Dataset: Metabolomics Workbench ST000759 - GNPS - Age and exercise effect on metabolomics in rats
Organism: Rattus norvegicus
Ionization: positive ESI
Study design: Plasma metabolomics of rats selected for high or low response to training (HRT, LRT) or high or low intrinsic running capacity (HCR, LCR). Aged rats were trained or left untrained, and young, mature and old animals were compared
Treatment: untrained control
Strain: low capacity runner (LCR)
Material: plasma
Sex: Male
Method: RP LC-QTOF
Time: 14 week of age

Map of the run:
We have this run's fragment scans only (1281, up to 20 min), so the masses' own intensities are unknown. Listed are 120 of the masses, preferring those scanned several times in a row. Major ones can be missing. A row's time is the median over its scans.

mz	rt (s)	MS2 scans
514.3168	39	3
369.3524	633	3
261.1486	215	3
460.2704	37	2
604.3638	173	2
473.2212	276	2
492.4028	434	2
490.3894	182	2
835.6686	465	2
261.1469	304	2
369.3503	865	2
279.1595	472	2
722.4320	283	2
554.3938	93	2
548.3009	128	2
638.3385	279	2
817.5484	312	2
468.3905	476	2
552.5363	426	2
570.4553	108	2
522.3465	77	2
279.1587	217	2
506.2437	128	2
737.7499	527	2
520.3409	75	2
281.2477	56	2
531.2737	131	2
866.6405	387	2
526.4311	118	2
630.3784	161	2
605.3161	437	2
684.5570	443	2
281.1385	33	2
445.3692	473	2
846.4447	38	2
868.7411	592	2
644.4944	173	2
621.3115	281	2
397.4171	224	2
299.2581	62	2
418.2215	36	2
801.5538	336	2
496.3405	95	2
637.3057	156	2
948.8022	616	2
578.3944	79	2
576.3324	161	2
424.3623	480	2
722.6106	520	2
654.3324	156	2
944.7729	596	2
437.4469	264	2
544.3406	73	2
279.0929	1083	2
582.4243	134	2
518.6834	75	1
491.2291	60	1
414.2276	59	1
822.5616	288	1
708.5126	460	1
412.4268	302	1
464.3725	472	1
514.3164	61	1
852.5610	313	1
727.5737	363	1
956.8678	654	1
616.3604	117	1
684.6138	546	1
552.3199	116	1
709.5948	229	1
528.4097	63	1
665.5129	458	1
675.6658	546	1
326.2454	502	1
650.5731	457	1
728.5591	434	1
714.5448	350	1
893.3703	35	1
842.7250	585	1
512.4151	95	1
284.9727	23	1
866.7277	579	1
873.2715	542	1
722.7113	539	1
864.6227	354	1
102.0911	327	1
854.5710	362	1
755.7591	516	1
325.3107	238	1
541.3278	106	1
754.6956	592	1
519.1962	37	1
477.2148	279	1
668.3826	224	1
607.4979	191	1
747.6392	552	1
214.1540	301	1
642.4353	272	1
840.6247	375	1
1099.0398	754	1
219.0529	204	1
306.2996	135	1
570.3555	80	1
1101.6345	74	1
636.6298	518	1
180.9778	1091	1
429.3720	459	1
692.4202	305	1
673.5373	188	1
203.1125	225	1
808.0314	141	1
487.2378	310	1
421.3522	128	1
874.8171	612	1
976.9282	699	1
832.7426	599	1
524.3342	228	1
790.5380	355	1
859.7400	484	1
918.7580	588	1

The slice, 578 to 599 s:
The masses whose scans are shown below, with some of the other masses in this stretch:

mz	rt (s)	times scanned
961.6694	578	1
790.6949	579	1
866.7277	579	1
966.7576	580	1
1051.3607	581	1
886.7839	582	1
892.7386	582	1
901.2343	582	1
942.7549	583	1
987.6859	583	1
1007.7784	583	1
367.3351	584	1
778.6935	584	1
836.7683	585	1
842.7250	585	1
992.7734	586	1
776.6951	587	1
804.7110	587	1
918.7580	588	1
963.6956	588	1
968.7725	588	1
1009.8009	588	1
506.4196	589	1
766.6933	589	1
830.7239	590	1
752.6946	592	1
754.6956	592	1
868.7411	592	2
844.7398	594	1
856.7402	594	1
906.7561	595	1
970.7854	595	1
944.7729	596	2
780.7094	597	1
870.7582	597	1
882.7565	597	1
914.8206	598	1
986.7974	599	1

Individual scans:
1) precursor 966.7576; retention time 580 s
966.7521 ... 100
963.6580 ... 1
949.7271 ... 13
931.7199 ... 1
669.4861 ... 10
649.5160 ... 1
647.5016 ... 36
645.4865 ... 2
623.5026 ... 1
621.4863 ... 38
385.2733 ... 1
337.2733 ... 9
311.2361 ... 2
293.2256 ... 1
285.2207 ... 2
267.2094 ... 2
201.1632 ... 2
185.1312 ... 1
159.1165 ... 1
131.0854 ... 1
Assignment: Level 3: TG 60:13 | C63H96O6 | [M+NH4]+. Only the total of carbons and double bonds is known.
Assigned peaks: m/z 201.1632 C15H21+ | m/z 267.2094 C20H27+ | m/z 285.2207 C20H29O+ | m/z 311.2361 C22H31O+ | m/z 337.2733 C21H37O3+ | m/z 621.4863 C41H65O4+ | m/z 645.4865 C43H65O4+ | m/z 647.5016 C43H67O4+ | m/z 669.4861 C45H65O4+ | m/z 949.7271 C63H97O6+ loss of NH3 | m/z 966.7521 C63H100NO6+ precursor

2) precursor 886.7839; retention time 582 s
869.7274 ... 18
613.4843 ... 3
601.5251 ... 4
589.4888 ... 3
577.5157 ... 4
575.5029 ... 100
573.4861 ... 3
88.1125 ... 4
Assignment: Level 3: TG 53:4 | C56H100O6 | [M+NH4]+.
Assigned peaks: m/z 575.5029 C37H67O4+

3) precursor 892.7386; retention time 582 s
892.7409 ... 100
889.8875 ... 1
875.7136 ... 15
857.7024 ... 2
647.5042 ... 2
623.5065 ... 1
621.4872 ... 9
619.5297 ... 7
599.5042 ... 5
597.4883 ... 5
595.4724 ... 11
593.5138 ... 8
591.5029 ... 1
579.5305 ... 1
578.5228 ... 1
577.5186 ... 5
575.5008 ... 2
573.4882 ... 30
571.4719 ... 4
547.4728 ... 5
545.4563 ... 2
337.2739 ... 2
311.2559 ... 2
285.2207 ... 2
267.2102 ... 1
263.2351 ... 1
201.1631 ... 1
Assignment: triacylglycerol; TG 54:8; C57H94O6; [M+NH4]+.
Assigned peaks: m/z 267.2102 C20H27+ | m/z 285.2207 C20H29O+ | m/z 337.2739 C21H37O3+ | m/z 545.4563 C35H61O4+ | m/z 547.4728 C35H63O4+ | m/z 571.4719 C37H63O4+ | m/z 573.4882 C37H65O4+ | m/z 575.5008 C37H67O4+ | m/z 577.5186 C37H69O4+ | m/z 593.5138 C37H69O5+ | m/z 595.4724 C39H63O4+ | m/z 597.4883 C39H65O4+ | m/z 599.5042 C39H67O4+ | m/z 619.5297 C39H71O5+ | m/z 621.4872 C41H65O4+ | m/z 647.5042 C43H67O4+ | m/z 857.7024 C57H93O5+ loss of H2O + NH3 | m/z 875.7136 C57H95O6+ loss of NH3 | m/z 892.7409 C57H98NO6+ precursor

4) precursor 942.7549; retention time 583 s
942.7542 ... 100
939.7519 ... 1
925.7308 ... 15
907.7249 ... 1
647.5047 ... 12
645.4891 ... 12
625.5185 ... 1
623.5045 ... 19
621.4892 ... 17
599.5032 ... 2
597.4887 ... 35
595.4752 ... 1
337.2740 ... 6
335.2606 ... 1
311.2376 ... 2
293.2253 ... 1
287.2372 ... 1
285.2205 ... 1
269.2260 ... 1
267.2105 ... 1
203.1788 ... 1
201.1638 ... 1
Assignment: Level 3: TG 58:11 | C61H96O6 | [M+NH4]+. Only the total of carbons and double bonds is known.
Assigned peaks: m/z 311.2376 C22H31O+ | m/z 337.2740 C21H37O3+ | m/z 597.4887 C39H65O4+ | m/z 599.5032 C39H67O4+ | m/z 621.4892 C41H65O4+ | m/z 623.5045 C41H67O4+ | m/z 645.4891 C43H65O4+ | m/z 647.5047 C43H67O4+ | m/z 925.7308 C61H97O6+ loss of NH3 | m/z 942.7542 C61H100NO6+ precursor

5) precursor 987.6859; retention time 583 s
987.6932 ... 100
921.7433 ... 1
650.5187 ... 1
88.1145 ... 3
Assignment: Appears at about the same time as scan 1, and the two masses fit one molecule, C63H96O6, as [M+NH4]+ there and [M+K]+ here. The ion is then C63H96KO6+.

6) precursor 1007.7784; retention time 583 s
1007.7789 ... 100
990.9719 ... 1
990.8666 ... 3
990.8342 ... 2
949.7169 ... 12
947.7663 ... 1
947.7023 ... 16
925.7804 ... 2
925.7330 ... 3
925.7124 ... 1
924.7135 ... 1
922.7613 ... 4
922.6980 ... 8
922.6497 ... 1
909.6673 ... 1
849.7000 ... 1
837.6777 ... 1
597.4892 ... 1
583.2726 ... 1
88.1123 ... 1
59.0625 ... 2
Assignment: Best ion formula, uncertain: C65H103N2O6+. This ion alone may not settle the call. (p = 0.85).
Assigned peaks: m/z 597.4892 C39H65O4+ | m/z 849.7000 C55H93O6+ | m/z 909.6673 C58H89N2O6+ loss of C7H14 | m/z 922.6980 C60H92NO6+ loss of C5H11N | m/z 922.7613 C62H100NO4+ loss of C3H3NO2 | m/z 924.7135 C60H94NO6+ loss of C5H9N | m/z 925.7804 C61H101N2O4+ loss of C4H2O2 | m/z 947.7023 C62H93NO6+• | m/z 947.7663 C63H99N2O4+ loss of C2H4O2 | m/z 949.7169 C62H95NO6+• | m/z 1007.7789 C65H103N2O6+ precursor

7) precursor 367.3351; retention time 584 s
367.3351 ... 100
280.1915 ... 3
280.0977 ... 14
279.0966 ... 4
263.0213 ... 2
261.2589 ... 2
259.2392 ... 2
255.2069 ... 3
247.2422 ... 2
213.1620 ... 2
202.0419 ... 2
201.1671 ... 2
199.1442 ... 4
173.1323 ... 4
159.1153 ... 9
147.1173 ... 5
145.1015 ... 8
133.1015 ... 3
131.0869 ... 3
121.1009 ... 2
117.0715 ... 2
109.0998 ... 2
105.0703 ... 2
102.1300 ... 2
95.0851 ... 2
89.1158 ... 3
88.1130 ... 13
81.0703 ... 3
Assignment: Small ions: 147.1173 C11H15+, 145.1015 C11H13+, 133.1015 C10H13+, 131.0869 C10H11+, 121.1009 C9H13+, 105.0703 C8H9+, 88.1130 C5H14N+, 81.0703 C6H9+.

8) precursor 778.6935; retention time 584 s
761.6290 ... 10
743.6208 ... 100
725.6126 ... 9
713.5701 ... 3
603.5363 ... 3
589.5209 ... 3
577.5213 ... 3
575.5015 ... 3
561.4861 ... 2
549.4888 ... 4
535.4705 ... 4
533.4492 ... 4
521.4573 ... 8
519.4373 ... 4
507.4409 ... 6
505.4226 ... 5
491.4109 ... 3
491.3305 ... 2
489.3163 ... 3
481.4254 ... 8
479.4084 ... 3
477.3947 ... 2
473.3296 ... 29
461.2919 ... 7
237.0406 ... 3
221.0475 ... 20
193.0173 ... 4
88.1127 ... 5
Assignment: Best ion formula, uncertain: C48H92NO6+. A better scan would help confirm this.

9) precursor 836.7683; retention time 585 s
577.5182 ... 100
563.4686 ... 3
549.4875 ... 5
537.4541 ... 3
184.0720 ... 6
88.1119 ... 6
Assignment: Likely formula C52H98O6 ([M+NH4]+, ion C52H102NO6+). (p = 0.90).
Assigned peaks: m/z 549.4875 C35H65O4+ | m/z 577.5182 C37H69O4+

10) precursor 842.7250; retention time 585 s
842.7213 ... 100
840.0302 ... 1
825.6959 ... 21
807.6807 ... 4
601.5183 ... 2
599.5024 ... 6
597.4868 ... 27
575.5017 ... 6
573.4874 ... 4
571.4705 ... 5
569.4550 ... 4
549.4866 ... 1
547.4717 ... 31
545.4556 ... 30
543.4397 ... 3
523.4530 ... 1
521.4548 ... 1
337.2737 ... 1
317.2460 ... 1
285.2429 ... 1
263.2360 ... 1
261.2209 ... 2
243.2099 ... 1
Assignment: triacylglycerol; TG 50:5; C53H92O6; [M+NH4]+.
Assigned peaks: m/z 261.2209 C18H29O+ | m/z 543.4397 C35H59O4+ | m/z 545.4556 C35H61O4+ | m/z 547.4717 C35H63O4+ | m/z 549.4866 C35H65O4+ | m/z 569.4550 C37H61O4+ | m/z 571.4705 C37H63O4+ | m/z 573.4874 C37H65O4+ | m/z 575.5017 C37H67O4+ | m/z 597.4868 C39H65O4+ | m/z 599.5024 C39H67O4+ | m/z 601.5183 C39H69O4+ | m/z 807.6807 C53H91O5+ loss of H2O + NH3 | m/z 825.6959 C53H93O6+ loss of NH3 | m/z 842.7213 C53H96NO6+ precursor

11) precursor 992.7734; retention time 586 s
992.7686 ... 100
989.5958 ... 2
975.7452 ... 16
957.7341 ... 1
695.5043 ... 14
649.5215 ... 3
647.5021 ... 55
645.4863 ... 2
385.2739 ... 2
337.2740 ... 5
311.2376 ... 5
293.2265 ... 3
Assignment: [M+NH4]+ of TG 62:14, C65H98O6 (rule-based lipid annotation).
Assigned peaks: m/z 293.2265 C22H29+ | m/z 311.2376 C22H31O+ | m/z 337.2740 C21H37O3+ | m/z 647.5021 C43H67O4+ | m/z 649.5215 C43H69O4+ | m/z 695.5043 C47H67O4+ | m/z 975.7452 C65H99O6+ loss of NH3 | m/z 992.7686 C65H102NO6+ precursor

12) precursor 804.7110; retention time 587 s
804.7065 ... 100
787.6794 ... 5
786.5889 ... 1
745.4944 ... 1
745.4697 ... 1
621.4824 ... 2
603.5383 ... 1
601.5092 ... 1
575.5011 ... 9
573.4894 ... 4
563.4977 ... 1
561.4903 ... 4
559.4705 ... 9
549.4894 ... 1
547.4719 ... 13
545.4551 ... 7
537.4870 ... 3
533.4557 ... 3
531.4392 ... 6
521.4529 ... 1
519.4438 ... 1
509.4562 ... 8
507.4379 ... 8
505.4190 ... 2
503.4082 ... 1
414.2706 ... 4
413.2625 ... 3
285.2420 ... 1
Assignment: Lipid: TG 47:3 (C50H90O6, [M+NH4]+).
Assigned peaks: m/z 285.2420 C17H33O3+ | m/z 503.4082 C32H55O4+ | m/z 507.4379 C32H59O4+ | m/z 509.4562 C32H61O4+ | m/z 519.4438 C33H59O4+ | m/z 521.4529 C33H61O4+ | m/z 531.4392 C34H59O4+ | m/z 533.4557 C34H61O4+ | m/z 537.4870 C34H65O4+ | m/z 545.4551 C35H61O4+ | m/z 547.4719 C35H63O4+ | m/z 549.4894 C35H65O4+ | m/z 559.4705 C36H63O4+ | m/z 561.4903 C36H65O4+ | m/z 573.4894 C37H65O4+ | m/z 575.5011 C37H67O4+ | m/z 603.5383 C39H71O4+ | m/z 787.6794 C50H91O6+ loss of NH3 | m/z 804.7065 C50H94NO6+ precursor

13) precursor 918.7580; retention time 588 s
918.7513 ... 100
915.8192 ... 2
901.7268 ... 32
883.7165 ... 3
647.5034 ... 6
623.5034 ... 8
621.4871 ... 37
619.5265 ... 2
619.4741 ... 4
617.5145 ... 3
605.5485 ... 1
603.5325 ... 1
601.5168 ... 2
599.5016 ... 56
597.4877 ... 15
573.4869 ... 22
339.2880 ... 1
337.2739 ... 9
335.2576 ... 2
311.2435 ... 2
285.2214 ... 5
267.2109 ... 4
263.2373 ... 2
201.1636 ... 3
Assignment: Level 3: TG 56:9 | C59H96O6 | [M+NH4]+.
Assigned peaks: m/z 201.1636 C15H21+ | m/z 267.2109 C20H27+ | m/z 285.2214 C20H29O+ | m/z 337.2739 C21H37O3+ | m/z 573.4869 C37H65O4+ | m/z 597.4877 C39H65O4+ | m/z 599.5016 C39H67O4+ | m/z 601.5168 C39H69O4+ | m/z 617.5145 C39H69O5+ | m/z 619.4741 C41H63O4+ | m/z 621.4871 C41H65O4+ | m/z 623.5034 C41H67O4+ | m/z 647.5034 C43H67O4+ | m/z 883.7165 C59H95O5+ loss of H2O + NH3 | m/z 901.7268 C59H97O6+ loss of NH3 | m/z 918.7513 C59H100NO6+ precursor

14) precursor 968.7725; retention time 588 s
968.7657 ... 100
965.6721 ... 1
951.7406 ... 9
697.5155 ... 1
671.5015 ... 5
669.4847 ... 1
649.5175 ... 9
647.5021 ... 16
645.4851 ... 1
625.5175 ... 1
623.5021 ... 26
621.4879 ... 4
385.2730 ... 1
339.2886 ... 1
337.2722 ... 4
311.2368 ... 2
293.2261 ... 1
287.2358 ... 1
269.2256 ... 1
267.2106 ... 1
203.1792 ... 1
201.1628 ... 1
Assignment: triacylglycerol; TG 60:12; C63H98O6; [M+NH4]+.
Assigned peaks: m/z 311.2368 C22H31O+ | m/z 337.2722 C21H37O3+ | m/z 621.4879 C41H65O4+ | m/z 623.5021 C41H67O4+ | m/z 647.5021 C43H67O4+ | m/z 649.5175 C43H69O4+ | m/z 671.5015 C45H67O4+ | m/z 697.5155 C47H69O4+ | m/z 951.7406 C63H99O6+ loss of NH3 | m/z 968.7657 C63H102NO6+ precursor

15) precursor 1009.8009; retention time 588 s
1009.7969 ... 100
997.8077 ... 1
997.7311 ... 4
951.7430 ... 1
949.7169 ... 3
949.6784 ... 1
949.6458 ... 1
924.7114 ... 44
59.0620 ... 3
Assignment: Ion formula C65H105N2O6+; adduct and structure open. This ion alone may not settle the call. (p = 0.95).
Assigned peaks: m/z 924.7114 C60H94NO6+ loss of C5H11N | m/z 1009.7969 C65H105N2O6+ precursor

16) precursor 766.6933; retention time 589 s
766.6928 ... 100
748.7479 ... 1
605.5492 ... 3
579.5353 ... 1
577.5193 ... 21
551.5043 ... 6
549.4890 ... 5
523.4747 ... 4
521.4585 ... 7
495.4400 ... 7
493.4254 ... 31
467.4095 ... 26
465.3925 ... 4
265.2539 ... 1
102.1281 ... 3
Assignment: [M+NH4]+ of TG 44:1, C47H88O6 (rule-based lipid annotation).
Assigned peaks: m/z 102.1281 C6H16N+ | m/z 465.3925 C29H53O4+ | m/z 467.4095 C29H55O4+ | m/z 493.4254 C31H57O4+ | m/z 495.4400 C31H59O4+ | m/z 521.4585 C33H61O4+ | m/z 523.4747 C33H63O4+ | m/z 549.4890 C35H65O4+ | m/z 551.5043 C35H67O4+ | m/z 577.5193 C37H69O4+ | m/z 605.5492 C39H73O4+ | m/z 766.6928 C47H92NO6+ precursor

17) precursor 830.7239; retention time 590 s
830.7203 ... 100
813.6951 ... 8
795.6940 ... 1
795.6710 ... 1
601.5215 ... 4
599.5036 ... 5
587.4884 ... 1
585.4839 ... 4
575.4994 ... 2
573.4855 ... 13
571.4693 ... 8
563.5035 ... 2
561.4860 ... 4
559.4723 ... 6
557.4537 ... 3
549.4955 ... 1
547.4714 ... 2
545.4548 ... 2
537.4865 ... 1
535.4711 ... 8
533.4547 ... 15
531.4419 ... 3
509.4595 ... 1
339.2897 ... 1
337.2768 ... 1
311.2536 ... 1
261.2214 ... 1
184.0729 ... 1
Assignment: triacylglycerol; TG 49:4; C52H92O6; [M+NH4]+.
Assigned peaks: m/z 261.2214 C18H29O+ | m/z 339.2897 C21H39O3+ | m/z 531.4419 C34H59O4+ | m/z 533.4547 C34H61O4+ | m/z 535.4711 C34H63O4+ | m/z 545.4548 C35H61O4+ | m/z 547.4714 C35H63O4+ | m/z 557.4537 C36H61O4+ | m/z 559.4723 C36H63O4+ | m/z 561.4860 C36H65O4+ | m/z 563.5035 C36H67O4+ | m/z 571.4693 C37H63O4+ | m/z 573.4855 C37H65O4+ | m/z 585.4839 C38H65O4+ | m/z 599.5036 C39H67O4+ | m/z 601.5215 C39H69O4+ | m/z 813.6951 C52H93O6+ loss of NH3 | m/z 830.7203 C52H96NO6+ precursor

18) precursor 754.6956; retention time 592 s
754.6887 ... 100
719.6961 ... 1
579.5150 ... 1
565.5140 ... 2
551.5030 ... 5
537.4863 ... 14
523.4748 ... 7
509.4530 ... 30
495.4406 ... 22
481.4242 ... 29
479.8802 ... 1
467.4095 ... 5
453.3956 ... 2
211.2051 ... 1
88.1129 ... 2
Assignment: triacylglycerol; TG 43:0; C46H88O6; [M+NH4]+.
Assigned peaks: m/z 88.1129 C5H14N+ | m/z 453.3956 C28H53O4+ | m/z 467.4095 C29H55O4+ | m/z 481.4242 C30H57O4+ | m/z 495.4406 C31H59O4+ | m/z 509.4530 C32H61O4+ | m/z 523.4748 C33H63O4+ | m/z 537.4863 C34H65O4+ | m/z 551.5030 C35H67O4+ | m/z 754.6887 C46H92NO6+ precursor

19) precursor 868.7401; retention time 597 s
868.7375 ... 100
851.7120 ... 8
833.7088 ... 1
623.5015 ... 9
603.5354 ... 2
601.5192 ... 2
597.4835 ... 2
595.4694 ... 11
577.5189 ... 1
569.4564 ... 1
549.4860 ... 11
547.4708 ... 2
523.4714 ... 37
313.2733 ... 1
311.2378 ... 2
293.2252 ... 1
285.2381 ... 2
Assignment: Lipid: TG 52:6 (C55H94O6, [M+NH4]+).
Assigned peaks: m/z 311.2378 C22H31O+ | m/z 523.4714 C33H63O4+ | m/z 547.4708 C35H63O4+ | m/z 549.4860 C35H65O4+ | m/z 569.4564 C37H61O4+ | m/z 595.4694 C39H63O4+ | m/z 601.5192 C39H69O4+ | m/z 603.5354 C39H71O4+ | m/z 623.5015 C41H67O4+ | m/z 851.7120 C55H95O6+ loss of NH3 | m/z 868.7375 C55H98NO6+ precursor

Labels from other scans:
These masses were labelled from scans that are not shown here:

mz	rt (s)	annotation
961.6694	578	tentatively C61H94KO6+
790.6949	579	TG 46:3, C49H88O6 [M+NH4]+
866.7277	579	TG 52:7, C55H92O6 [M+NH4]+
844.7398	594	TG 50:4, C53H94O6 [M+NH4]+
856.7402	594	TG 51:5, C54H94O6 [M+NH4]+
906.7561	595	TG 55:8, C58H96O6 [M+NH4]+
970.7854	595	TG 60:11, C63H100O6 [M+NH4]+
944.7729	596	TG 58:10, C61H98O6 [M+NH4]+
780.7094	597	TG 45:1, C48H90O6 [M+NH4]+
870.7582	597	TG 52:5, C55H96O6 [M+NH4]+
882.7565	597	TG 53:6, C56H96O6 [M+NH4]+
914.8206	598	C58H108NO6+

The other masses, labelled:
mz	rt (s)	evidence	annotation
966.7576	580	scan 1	TG 60:13, C63H96O6 [M+NH4]+
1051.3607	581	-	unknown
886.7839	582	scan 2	TG 53:4, C56H100O6 [M+NH4]+
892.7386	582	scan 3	TG 54:8, C57H94O6 [M+NH4]+
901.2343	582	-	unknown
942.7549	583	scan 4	TG 58:11, C61H96O6 [M+NH4]+
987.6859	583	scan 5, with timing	probably [M+K]+ of the molecule that gives 966.7576 (TG 60:13)
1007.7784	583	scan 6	tentatively C65H103N2O6+
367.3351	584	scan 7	unknown
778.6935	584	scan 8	tentatively C48H92NO6+
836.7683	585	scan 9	probably C52H98O6 [M+NH4]+
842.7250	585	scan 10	TG 50:5, C53H92O6 [M+NH4]+
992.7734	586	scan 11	TG 62:14, C65H98O6 [M+NH4]+
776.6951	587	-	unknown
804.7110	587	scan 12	TG 47:3, C50H90O6 [M+NH4]+
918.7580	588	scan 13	TG 56:9, C59H96O6 [M+NH4]+
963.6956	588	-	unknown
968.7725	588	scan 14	TG 60:12, C63H98O6 [M+NH4]+
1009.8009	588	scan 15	probably C65H105N2O6+
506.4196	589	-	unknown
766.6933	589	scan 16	TG 44:1, C47H88O6 [M+NH4]+
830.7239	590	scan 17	TG 49:4, C52H92O6 [M+NH4]+
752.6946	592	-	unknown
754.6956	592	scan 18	TG 43:0, C46H88O6 [M+NH4]+
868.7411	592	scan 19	TG 52:6, C55H94O6 [M+NH4]+
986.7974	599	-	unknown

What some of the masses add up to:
- At 580 s, 2 masses probably come from one molecule, TG 60:13 (C63H96O6): 966.7576 [M+NH4]+ and 987.6859 [M+K]+.